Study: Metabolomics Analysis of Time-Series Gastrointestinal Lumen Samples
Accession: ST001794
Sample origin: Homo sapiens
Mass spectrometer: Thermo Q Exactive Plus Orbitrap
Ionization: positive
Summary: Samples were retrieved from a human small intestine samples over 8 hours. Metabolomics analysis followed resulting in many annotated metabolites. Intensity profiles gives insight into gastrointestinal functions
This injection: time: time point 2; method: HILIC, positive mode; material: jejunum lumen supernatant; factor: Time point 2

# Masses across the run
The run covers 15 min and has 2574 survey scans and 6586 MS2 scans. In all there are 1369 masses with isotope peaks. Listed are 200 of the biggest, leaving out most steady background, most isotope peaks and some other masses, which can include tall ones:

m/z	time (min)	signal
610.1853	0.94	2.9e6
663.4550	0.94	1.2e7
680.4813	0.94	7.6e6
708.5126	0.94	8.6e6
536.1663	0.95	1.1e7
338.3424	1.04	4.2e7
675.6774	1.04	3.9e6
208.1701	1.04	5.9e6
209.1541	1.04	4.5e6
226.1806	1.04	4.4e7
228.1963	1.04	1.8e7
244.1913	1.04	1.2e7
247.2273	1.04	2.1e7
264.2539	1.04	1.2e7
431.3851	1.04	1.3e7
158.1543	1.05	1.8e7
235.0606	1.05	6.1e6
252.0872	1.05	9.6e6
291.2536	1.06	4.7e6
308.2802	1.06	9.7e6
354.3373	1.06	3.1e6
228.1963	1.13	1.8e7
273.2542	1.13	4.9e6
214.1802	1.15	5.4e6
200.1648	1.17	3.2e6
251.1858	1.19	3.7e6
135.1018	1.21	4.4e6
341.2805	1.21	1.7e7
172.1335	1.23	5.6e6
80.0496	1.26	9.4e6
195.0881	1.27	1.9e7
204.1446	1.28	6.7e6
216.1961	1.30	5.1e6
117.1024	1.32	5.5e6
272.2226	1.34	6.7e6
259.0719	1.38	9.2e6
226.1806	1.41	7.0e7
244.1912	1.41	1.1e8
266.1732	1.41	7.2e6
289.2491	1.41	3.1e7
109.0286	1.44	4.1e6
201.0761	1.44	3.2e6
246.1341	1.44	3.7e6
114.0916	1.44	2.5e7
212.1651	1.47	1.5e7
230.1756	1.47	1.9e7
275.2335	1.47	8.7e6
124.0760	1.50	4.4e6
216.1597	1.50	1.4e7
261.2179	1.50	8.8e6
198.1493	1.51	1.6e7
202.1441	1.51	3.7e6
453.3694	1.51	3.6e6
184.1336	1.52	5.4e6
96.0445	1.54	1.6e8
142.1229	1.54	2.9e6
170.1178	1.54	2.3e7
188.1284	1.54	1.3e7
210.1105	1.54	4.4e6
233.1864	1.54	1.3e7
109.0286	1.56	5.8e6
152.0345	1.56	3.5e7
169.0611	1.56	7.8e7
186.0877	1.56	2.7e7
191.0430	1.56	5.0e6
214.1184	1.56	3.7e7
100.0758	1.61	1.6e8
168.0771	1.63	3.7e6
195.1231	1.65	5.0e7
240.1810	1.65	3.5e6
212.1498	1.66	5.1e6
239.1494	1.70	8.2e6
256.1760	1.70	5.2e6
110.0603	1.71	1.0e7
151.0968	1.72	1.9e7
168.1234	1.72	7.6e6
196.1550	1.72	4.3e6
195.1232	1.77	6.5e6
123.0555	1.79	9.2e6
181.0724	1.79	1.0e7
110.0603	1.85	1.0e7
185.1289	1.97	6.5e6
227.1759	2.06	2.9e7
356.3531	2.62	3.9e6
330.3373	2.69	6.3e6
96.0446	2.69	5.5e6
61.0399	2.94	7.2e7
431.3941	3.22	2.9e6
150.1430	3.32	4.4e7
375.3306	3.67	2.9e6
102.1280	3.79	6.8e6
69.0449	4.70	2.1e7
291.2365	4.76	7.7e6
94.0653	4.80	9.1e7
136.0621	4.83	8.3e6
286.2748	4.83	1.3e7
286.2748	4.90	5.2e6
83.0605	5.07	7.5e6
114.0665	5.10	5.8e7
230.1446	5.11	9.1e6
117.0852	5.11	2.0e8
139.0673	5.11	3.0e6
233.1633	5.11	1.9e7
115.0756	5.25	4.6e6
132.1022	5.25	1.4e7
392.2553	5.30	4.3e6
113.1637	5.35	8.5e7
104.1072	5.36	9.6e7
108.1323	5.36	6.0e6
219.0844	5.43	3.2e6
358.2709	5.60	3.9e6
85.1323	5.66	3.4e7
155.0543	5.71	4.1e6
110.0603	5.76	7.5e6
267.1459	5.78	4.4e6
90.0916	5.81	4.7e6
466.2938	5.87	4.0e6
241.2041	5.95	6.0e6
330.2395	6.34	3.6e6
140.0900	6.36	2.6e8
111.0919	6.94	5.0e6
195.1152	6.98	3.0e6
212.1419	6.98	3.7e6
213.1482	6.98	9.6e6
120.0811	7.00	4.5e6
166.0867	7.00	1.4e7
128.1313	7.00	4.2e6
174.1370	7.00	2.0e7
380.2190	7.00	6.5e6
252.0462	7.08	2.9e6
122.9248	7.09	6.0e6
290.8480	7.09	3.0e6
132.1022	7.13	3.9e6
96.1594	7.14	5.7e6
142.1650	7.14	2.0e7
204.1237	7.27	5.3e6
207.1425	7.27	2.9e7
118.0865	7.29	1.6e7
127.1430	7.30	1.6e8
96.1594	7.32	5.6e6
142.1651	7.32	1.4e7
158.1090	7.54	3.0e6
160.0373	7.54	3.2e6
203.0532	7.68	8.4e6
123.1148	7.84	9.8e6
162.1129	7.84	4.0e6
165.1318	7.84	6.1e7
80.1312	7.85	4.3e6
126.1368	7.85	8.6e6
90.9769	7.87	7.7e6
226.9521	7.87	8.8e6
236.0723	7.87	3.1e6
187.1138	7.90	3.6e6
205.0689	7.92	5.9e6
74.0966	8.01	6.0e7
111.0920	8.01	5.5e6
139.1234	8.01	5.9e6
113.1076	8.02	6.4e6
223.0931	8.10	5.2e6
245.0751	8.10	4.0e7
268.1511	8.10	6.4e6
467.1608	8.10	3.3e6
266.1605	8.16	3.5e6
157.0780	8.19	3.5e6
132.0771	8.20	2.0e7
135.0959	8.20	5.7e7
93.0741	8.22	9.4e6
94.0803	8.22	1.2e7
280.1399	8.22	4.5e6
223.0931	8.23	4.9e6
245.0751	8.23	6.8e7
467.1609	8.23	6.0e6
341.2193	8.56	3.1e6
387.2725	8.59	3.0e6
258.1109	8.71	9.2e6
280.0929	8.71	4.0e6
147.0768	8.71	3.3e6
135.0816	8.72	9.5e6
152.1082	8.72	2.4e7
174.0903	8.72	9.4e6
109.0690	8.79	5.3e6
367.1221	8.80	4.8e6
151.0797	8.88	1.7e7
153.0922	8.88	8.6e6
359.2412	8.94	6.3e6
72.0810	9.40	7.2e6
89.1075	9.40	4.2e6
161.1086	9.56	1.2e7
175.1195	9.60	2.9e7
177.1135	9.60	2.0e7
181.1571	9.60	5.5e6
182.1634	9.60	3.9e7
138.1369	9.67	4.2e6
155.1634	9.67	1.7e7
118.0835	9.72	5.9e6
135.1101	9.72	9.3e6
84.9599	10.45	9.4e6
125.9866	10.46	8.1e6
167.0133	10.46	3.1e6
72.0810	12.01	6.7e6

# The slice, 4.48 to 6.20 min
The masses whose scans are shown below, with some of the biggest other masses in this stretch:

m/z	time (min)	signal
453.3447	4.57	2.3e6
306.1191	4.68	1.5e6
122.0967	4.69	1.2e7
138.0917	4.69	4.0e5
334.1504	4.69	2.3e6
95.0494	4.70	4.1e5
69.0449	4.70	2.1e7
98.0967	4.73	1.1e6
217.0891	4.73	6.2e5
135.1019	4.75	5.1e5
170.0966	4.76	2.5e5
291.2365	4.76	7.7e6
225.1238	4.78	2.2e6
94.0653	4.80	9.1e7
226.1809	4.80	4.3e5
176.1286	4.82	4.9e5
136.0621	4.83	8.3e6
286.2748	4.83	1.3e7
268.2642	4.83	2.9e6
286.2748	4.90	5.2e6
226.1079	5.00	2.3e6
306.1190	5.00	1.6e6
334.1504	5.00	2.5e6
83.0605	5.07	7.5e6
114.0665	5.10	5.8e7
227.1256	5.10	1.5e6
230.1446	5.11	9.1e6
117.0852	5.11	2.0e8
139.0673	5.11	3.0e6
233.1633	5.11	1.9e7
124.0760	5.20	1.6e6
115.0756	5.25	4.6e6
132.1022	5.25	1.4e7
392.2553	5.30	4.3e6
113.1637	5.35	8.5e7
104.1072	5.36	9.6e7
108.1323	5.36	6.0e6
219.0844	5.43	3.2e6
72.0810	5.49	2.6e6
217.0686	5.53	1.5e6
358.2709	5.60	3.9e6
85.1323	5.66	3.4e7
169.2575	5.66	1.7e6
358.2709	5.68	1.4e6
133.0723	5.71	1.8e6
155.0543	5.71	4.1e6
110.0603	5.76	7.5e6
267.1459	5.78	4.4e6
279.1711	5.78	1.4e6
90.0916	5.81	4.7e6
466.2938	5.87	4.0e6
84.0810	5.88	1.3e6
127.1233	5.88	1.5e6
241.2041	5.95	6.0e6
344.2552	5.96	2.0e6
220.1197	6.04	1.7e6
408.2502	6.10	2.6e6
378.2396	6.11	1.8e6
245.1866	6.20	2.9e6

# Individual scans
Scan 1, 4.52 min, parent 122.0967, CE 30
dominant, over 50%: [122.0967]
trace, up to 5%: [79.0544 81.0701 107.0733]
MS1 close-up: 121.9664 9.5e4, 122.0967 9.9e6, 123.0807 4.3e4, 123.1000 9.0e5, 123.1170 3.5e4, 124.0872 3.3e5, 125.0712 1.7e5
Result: Composition C8H12N+; not identified further. (p = 1.00).
Annotated peaks: m/z 122.0967 precursor; m/z 107.0733 C7H9N+•; m/z 81.0701 C6H9+ (loss of C2H3N); m/z 79.0544 C6H7+ (loss of C2H5N)

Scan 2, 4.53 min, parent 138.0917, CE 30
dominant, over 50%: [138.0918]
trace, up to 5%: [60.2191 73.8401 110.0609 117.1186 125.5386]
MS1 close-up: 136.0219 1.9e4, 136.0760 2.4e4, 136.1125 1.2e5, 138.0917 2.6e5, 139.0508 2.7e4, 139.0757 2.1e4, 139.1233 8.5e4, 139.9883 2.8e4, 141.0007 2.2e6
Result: Composition C8H12NO+; not identified further. This scan alone may not settle the call.

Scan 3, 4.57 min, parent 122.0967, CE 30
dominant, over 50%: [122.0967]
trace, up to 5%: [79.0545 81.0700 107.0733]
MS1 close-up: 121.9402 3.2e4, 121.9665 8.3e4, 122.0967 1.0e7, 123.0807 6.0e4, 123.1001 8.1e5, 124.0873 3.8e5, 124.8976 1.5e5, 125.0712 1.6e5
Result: Composition C8H12N+; not identified further. (p = 1.00).
Annotated peaks: m/z 122.0967 precursor; m/z 107.0733 C7H9N+•; m/z 81.0700 C6H9+ (loss of C2H3N); m/z 79.0545 C6H7+ (loss of C2H5N)

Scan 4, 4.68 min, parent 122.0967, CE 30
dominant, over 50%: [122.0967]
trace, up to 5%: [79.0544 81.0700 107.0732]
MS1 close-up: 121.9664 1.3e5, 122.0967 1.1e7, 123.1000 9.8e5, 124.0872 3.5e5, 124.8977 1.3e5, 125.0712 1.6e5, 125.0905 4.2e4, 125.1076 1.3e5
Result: Composition C8H12N+; not identified further. (p = 1.00).
Annotated peaks: m/z 122.0967 precursor; m/z 107.0732 C7H9N+•; m/z 81.0700 C6H9+ (loss of C2H3N); m/z 79.0544 C6H7+ (loss of C2H5N)

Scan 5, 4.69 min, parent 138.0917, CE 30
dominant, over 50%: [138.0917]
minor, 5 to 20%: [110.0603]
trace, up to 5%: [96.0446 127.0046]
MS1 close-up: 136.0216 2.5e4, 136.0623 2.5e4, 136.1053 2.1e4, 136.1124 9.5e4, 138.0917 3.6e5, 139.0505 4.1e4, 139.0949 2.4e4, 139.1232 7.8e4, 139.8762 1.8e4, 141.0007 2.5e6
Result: Ion C8H12NO+, likely [M+H]+ of C8H11NO; structure open. (p = 0.90).
Annotated peaks: m/z 138.0917 precursor; m/z 110.0603 C6H8NO+ (loss of C2H4); m/z 96.0446 C5H6NO+ (loss of C3H6)

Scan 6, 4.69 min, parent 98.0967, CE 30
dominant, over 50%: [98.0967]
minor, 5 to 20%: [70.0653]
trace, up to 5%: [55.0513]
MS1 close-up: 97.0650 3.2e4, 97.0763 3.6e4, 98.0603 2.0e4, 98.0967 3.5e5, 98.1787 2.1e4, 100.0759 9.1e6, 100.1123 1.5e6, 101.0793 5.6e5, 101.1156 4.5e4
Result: Composition C6H12N+; not identified further. This scan alone may not settle the call. (p = 0.95).
Annotated peaks: m/z 98.0967 precursor; m/z 70.0653 C4H8N+ (loss of C2H4)

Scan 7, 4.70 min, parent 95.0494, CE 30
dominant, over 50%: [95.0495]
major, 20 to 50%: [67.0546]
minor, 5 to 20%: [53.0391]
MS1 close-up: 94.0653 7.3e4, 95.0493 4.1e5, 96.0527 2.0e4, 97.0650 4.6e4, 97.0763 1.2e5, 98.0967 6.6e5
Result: Ion C6H7O+, likely [M+H]+ of C6H6O; structure open. (p = 0.86).
Annotated peaks: m/z 95.0495 precursor; m/z 67.0546 C5H7+ (loss of CO); m/z 53.0391 C4H5+ (loss of C2H2O)
Structure candidates for C6H6O [M+H]+, most likely first: Phenol, Oc1ccccc1, p=0.41; bicyclo[2.2.0]hex-5-en-2-one, O=C1CC2C=CC12, p=0.04; not listed, p=0.55

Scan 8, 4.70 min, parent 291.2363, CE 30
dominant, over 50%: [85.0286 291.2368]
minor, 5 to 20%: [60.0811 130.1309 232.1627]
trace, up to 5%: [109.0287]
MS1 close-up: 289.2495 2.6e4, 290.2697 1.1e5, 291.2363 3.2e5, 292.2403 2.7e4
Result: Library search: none. No formula scored well. Neutral losses: C3H9N to 232.1627. Small ions: 85.0286 C4H5O2+, 60.0811 C3H10N+.

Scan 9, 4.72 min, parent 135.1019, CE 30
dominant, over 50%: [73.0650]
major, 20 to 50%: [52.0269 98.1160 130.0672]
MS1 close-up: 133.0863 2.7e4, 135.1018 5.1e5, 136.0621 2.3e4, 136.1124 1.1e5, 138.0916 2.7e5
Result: Ion C6H15O3+, likely [M+H]+ of C6H14O3; structure open. Much of the strong signal is not assigned to this ion.

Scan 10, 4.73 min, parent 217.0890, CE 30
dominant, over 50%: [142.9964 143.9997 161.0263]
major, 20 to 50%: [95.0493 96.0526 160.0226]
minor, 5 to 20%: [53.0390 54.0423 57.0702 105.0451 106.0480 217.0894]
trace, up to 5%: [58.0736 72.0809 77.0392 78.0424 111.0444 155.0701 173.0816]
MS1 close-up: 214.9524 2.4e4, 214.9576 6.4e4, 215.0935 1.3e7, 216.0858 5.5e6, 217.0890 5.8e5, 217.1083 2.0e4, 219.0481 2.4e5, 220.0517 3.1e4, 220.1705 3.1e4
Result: Probably not a sample metabolite as such: magnesium adduct ion, MgC4H16N3O4Na+. (p = 0.55)

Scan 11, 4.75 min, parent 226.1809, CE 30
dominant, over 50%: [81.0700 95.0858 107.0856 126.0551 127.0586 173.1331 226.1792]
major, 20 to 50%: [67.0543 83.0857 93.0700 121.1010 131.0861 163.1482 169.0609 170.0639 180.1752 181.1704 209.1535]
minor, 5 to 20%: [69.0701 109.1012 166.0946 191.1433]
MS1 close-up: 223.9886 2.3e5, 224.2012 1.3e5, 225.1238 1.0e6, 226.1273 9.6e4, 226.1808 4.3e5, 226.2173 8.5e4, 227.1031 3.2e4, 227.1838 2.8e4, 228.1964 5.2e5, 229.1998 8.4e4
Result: Best ion formula, uncertain: C13H24NO2+. (p = 0.63).
Annotated peaks: m/z 226.1792 precursor; m/z 209.1535 C13H21O2+ (loss of NH3); m/z 191.1433 C13H19O+ (loss of H2O + NH3); m/z 180.1752 C12H22N+ (loss of CH2O2); m/z 173.1331 C13H17+ (loss of 2 H2O + NH3); m/z 163.1482 C12H19+ (loss of CH5NO2); m/z 131.0861 C10H11+; m/z 126.0551 C6H8NO2+; m/z 121.1010 C9H13+; m/z 109.1012 C8H13+; m/z 107.0856 C8H11+; m/z 95.0858 C7H11+; m/z 93.0700 C7H9+; m/z 83.0857 C6H11+; m/z 81.0700 C6H9+; m/z 69.0701 C5H9+; m/z 67.0543 C5H7+

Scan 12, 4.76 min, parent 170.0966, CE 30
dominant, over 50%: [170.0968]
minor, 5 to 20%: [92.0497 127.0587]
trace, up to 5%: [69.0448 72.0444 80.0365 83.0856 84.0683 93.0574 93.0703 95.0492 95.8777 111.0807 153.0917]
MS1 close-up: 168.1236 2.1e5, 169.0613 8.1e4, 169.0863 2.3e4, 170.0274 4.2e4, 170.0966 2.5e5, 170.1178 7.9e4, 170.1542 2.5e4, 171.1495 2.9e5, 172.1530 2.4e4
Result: Composition C12H12N+; not identified further. This scan alone may not settle the call.

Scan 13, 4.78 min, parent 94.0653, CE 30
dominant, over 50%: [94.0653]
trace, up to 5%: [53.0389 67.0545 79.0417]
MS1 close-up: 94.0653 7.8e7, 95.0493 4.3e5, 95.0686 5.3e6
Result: Composition C6H8N+; not identified further. (p = 1.00). Class: Pyridines and derivatives.
Annotated peaks: m/z 94.0653 precursor; m/z 79.0417 C5H5N+•; m/z 67.0545 C5H7+ (loss of HCN); m/z 53.0389 C4H5+ (loss of C2H3N)

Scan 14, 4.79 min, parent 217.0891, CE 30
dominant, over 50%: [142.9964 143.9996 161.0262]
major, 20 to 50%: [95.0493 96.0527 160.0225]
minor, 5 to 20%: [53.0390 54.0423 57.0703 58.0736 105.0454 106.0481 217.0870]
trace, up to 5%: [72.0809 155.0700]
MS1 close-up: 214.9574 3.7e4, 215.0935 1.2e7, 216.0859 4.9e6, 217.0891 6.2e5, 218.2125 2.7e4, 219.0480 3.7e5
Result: Probably not a sample metabolite as such: magnesium adduct ion, MgC4H16N3O4Na+. (p = 0.55)

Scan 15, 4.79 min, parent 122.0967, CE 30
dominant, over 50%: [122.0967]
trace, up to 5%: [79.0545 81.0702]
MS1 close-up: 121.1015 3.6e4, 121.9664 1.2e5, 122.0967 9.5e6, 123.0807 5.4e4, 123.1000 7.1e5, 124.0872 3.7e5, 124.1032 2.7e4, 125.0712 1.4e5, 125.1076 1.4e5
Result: Composition C8H12N+; not identified further. This scan alone may not settle the call. (p = 0.98).
Annotated peaks: m/z 122.0967 precursor; m/z 81.0702 C6H9+ (loss of C2H3N); m/z 79.0545 C6H7+ (loss of C2H5N)

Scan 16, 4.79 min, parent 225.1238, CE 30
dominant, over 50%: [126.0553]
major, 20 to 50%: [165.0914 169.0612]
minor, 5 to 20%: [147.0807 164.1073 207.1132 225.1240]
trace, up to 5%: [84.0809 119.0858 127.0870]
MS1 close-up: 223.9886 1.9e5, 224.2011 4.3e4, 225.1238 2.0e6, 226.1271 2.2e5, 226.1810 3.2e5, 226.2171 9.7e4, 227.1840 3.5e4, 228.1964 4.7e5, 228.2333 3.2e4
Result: Ion C11H17N2O3+, likely [M+H]+ of C11H16N2O3; structure open. (p = 0.89).
Annotated peaks: m/z 225.1240 precursor; m/z 207.1132 C11H15N2O2+ (loss of H2O); m/z 169.0612 C7H9N2O3+ (loss of C4H8); m/z 165.0914 C10H13O2+ (loss of CH4N2O); m/z 164.1073 C10H14NO+ (loss of CH3NO2); m/z 147.0807 C10H11O+ (loss of CH6N2O2); m/z 126.0553 C6H8NO2+ (loss of C5H9NO)

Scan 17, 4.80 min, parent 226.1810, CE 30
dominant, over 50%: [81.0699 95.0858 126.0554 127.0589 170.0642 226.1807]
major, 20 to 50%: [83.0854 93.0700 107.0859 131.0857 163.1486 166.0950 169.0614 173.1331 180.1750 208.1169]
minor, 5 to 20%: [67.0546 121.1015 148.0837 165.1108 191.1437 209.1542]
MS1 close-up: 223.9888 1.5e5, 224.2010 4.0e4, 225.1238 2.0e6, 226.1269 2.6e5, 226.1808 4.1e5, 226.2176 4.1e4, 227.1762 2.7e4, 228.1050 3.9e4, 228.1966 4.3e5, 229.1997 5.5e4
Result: Best ion formula, uncertain: C13H24NO2+. (p = 0.63).
Annotated peaks: m/z 226.1807 precursor; m/z 209.1542 C13H21O2+ (loss of NH3); m/z 191.1437 C13H19O+ (loss of H2O + NH3); m/z 180.1750 C12H22N+ (loss of CH2O2); m/z 173.1331 C13H17+ (loss of 2 H2O + NH3); m/z 163.1486 C12H19+ (loss of CH5NO2); m/z 131.0857 C10H11+; m/z 126.0554 C6H8NO2+; m/z 121.1015 C9H13+; m/z 107.0859 C8H11+; m/z 95.0858 C7H11+; m/z 93.0700 C7H9+; m/z 83.0854 C6H11+; m/z 81.0699 C6H9+; m/z 67.0546 C5H7+

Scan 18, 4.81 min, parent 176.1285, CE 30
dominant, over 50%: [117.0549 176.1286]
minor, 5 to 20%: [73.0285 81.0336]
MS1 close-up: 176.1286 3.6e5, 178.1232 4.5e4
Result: Composition C8H18NO3+; not identified further. (p = 1.00).
Annotated peaks: m/z 176.1286 precursor; m/z 117.0549 C5H9O3+ (loss of C3H9N); m/z 81.0336 C5H5O+; m/z 73.0285 C3H5O2+

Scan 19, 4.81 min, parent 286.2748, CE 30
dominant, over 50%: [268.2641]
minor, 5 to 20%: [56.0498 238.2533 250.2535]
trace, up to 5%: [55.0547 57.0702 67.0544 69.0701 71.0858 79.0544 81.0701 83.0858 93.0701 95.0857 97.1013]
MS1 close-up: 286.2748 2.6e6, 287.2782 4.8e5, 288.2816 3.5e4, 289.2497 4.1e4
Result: Ion C17H36NO2+, likely [M+H]+ of C17H35NO2; structure open. (p = 0.99). Class: Organooxygen compounds.
Annotated peaks: m/z 268.2641 C17H34NO+ (loss of H2O); m/z 250.2535 C17H32N+ (loss of 2 H2O); m/z 238.2533 C16H32N+ (loss of CH4O2); m/z 95.0857 C7H11+; m/z 83.0858 C6H11+; m/z 81.0701 C6H9+; m/z 69.0701 C5H9+; m/z 56.0498 C3H6N+

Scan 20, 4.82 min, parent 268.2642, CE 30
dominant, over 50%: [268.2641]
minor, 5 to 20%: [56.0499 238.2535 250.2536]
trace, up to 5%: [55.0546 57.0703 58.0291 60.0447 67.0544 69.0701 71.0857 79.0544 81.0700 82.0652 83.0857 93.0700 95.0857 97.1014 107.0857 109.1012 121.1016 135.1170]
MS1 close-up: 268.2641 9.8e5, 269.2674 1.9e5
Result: Comes out with scan 19, and the two masses fit one molecule, C17H35NO2, as [M+H]+ there and [M+H-H2O]+ here. The ion is then C17H34NO+.
Annotated peaks: m/z 268.2641 precursor; m/z 250.2536 C17H32N+ (loss of H2O); m/z 238.2535 C16H32N+ (loss of CH2O); m/z 135.1170 C10H15+; m/z 121.1016 C9H13+; m/z 109.1012 C8H13+; m/z 107.0857 C8H11+; m/z 97.1014 C7H13+; m/z 95.0857 C7H11+; m/z 93.0700 C7H9+; m/z 83.0857 C6H11+; m/z 82.0652 C5H8N+; m/z 81.0700 C6H9+; m/z 79.0544 C6H7+; m/z 71.0857 C5H11+; m/z 69.0701 C5H9+; m/z 67.0544 C5H7+; m/z 60.0447 C2H6NO+; m/z 58.0291 C2H4NO+; m/z 57.0703 C4H9+; m/z 56.0499 C3H6N+; m/z 55.0546 C4H7+

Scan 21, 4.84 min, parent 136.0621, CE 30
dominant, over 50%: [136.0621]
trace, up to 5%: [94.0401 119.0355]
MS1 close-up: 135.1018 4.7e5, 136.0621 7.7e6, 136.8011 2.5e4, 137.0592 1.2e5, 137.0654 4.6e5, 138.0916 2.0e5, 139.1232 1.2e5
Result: Composition C5H6N5+; not identified further. (p = 1.00).
Annotated peaks: m/z 136.0621 precursor; m/z 119.0355 C5H3N4+ (loss of NH3); m/z 94.0401 C4H4N3+ (loss of CH2N2)

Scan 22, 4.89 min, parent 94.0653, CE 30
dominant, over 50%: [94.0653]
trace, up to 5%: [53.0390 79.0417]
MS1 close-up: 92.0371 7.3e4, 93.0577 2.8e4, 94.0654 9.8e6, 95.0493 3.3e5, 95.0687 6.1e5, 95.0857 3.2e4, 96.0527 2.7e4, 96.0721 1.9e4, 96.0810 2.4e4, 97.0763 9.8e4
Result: Composition C6H8N+; not identified further. (p = 1.00).
Annotated peaks: m/z 94.0653 precursor; m/z 79.0417 C5H5N+•; m/z 53.0390 C4H5+ (loss of C2H3N)

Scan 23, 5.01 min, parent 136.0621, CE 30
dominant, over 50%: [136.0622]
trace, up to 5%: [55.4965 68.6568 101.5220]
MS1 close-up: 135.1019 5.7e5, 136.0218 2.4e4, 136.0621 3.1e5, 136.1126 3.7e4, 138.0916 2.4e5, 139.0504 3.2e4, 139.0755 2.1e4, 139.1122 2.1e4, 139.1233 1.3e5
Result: Composition C5H6N5+; not identified further. This scan alone may not settle the call.

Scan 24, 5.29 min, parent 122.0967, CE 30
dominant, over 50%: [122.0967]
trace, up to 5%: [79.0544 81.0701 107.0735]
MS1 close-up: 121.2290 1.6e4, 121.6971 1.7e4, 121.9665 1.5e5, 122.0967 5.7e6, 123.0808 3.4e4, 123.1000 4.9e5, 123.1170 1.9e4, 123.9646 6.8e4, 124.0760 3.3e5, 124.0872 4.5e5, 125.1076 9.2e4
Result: Composition C8H12N+; not identified further. (p = 1.00).
Annotated peaks: m/z 122.0967 precursor; m/z 107.0735 C7H9N+•; m/z 81.0701 C6H9+ (loss of C2H3N); m/z 79.0544 C6H7+ (loss of C2H5N)

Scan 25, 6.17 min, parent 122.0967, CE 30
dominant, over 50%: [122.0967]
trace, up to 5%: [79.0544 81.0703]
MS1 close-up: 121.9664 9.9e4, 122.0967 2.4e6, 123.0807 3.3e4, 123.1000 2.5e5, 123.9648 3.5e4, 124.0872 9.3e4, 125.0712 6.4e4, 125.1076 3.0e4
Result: Composition C8H12N+; not identified further. This scan alone may not settle the call. (p = 0.98).
Annotated peaks: m/z 122.0967 precursor; m/z 81.0703 C6H9+ (loss of C2H3N); m/z 79.0544 C6H7+ (loss of C2H5N)

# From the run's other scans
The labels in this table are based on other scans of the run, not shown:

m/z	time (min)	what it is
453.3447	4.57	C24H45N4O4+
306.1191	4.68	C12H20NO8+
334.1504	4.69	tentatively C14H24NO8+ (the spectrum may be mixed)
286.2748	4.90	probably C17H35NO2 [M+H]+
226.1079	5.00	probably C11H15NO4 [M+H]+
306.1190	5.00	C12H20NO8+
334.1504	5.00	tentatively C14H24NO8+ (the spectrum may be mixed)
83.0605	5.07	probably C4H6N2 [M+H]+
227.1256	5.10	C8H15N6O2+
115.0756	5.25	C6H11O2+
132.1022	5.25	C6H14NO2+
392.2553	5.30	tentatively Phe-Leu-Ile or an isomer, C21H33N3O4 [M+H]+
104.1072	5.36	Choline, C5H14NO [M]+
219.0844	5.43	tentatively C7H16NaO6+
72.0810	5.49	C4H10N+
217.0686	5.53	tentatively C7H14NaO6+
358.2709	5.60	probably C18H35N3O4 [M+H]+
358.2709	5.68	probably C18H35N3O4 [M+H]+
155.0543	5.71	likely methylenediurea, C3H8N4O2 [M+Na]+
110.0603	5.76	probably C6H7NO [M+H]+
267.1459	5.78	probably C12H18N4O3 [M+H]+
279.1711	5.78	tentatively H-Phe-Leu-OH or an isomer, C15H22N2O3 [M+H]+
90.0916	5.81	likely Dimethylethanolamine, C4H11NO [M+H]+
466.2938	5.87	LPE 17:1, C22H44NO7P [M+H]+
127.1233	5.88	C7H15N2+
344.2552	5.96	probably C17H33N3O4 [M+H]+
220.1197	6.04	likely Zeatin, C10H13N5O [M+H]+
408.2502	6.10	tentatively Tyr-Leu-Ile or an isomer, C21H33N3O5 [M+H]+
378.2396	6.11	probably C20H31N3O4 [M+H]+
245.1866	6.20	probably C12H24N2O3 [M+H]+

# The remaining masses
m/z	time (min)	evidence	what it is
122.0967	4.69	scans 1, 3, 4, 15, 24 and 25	C8H12N+
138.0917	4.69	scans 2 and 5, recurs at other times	probably C8H11NO [M+H]+ (perhaps background, or a peak's tail)
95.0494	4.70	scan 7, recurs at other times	probably C6H6O [M+H]+ (perhaps background, or a peak's tail)
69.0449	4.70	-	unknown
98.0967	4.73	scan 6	probably C6H12N+
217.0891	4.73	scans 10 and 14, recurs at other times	probably a magnesium adduct ion (perhaps background, or a peak's tail)
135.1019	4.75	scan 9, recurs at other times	probably C6H14O3 [M+H]+ (the spectrum may be mixed) (perhaps background, or a peak's tail)
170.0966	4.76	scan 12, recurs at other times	probably C12H12N+ (perhaps background, or a peak's tail)
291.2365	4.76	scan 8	unknown
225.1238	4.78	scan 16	probably C11H16N2O3 [M+H]+
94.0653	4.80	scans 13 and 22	C6H8N+
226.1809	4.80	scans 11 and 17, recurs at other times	tentatively C13H24NO2+ (perhaps background, or a peak's tail)
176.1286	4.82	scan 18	C8H18NO3+
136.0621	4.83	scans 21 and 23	C5H6N5+
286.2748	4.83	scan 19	probably C17H35NO2 [M+H]+
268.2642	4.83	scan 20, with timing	probably [M+H-H2O]+ of the molecule that gives 286.2748 (C17H35NO2)
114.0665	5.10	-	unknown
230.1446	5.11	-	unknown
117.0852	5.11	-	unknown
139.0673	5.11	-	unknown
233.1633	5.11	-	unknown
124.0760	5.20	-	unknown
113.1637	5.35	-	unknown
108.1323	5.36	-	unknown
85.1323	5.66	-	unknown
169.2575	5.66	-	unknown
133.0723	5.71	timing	probably [M+H]+ of the molecule that gives 155.0543 (likely methylenediurea)
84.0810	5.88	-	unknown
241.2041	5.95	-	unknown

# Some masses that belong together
- At 4.83 min, 2 masses probably come from one molecule, C17H35NO2: 286.2748 [M+H]+ and 268.2642 [M+H-H2O]+.
- At 5.71 min, 2 masses probably come from one molecule, likely methylenediurea (C3H8N4O2): 155.0543 [M+Na]+ and 133.0723 [M+H]+.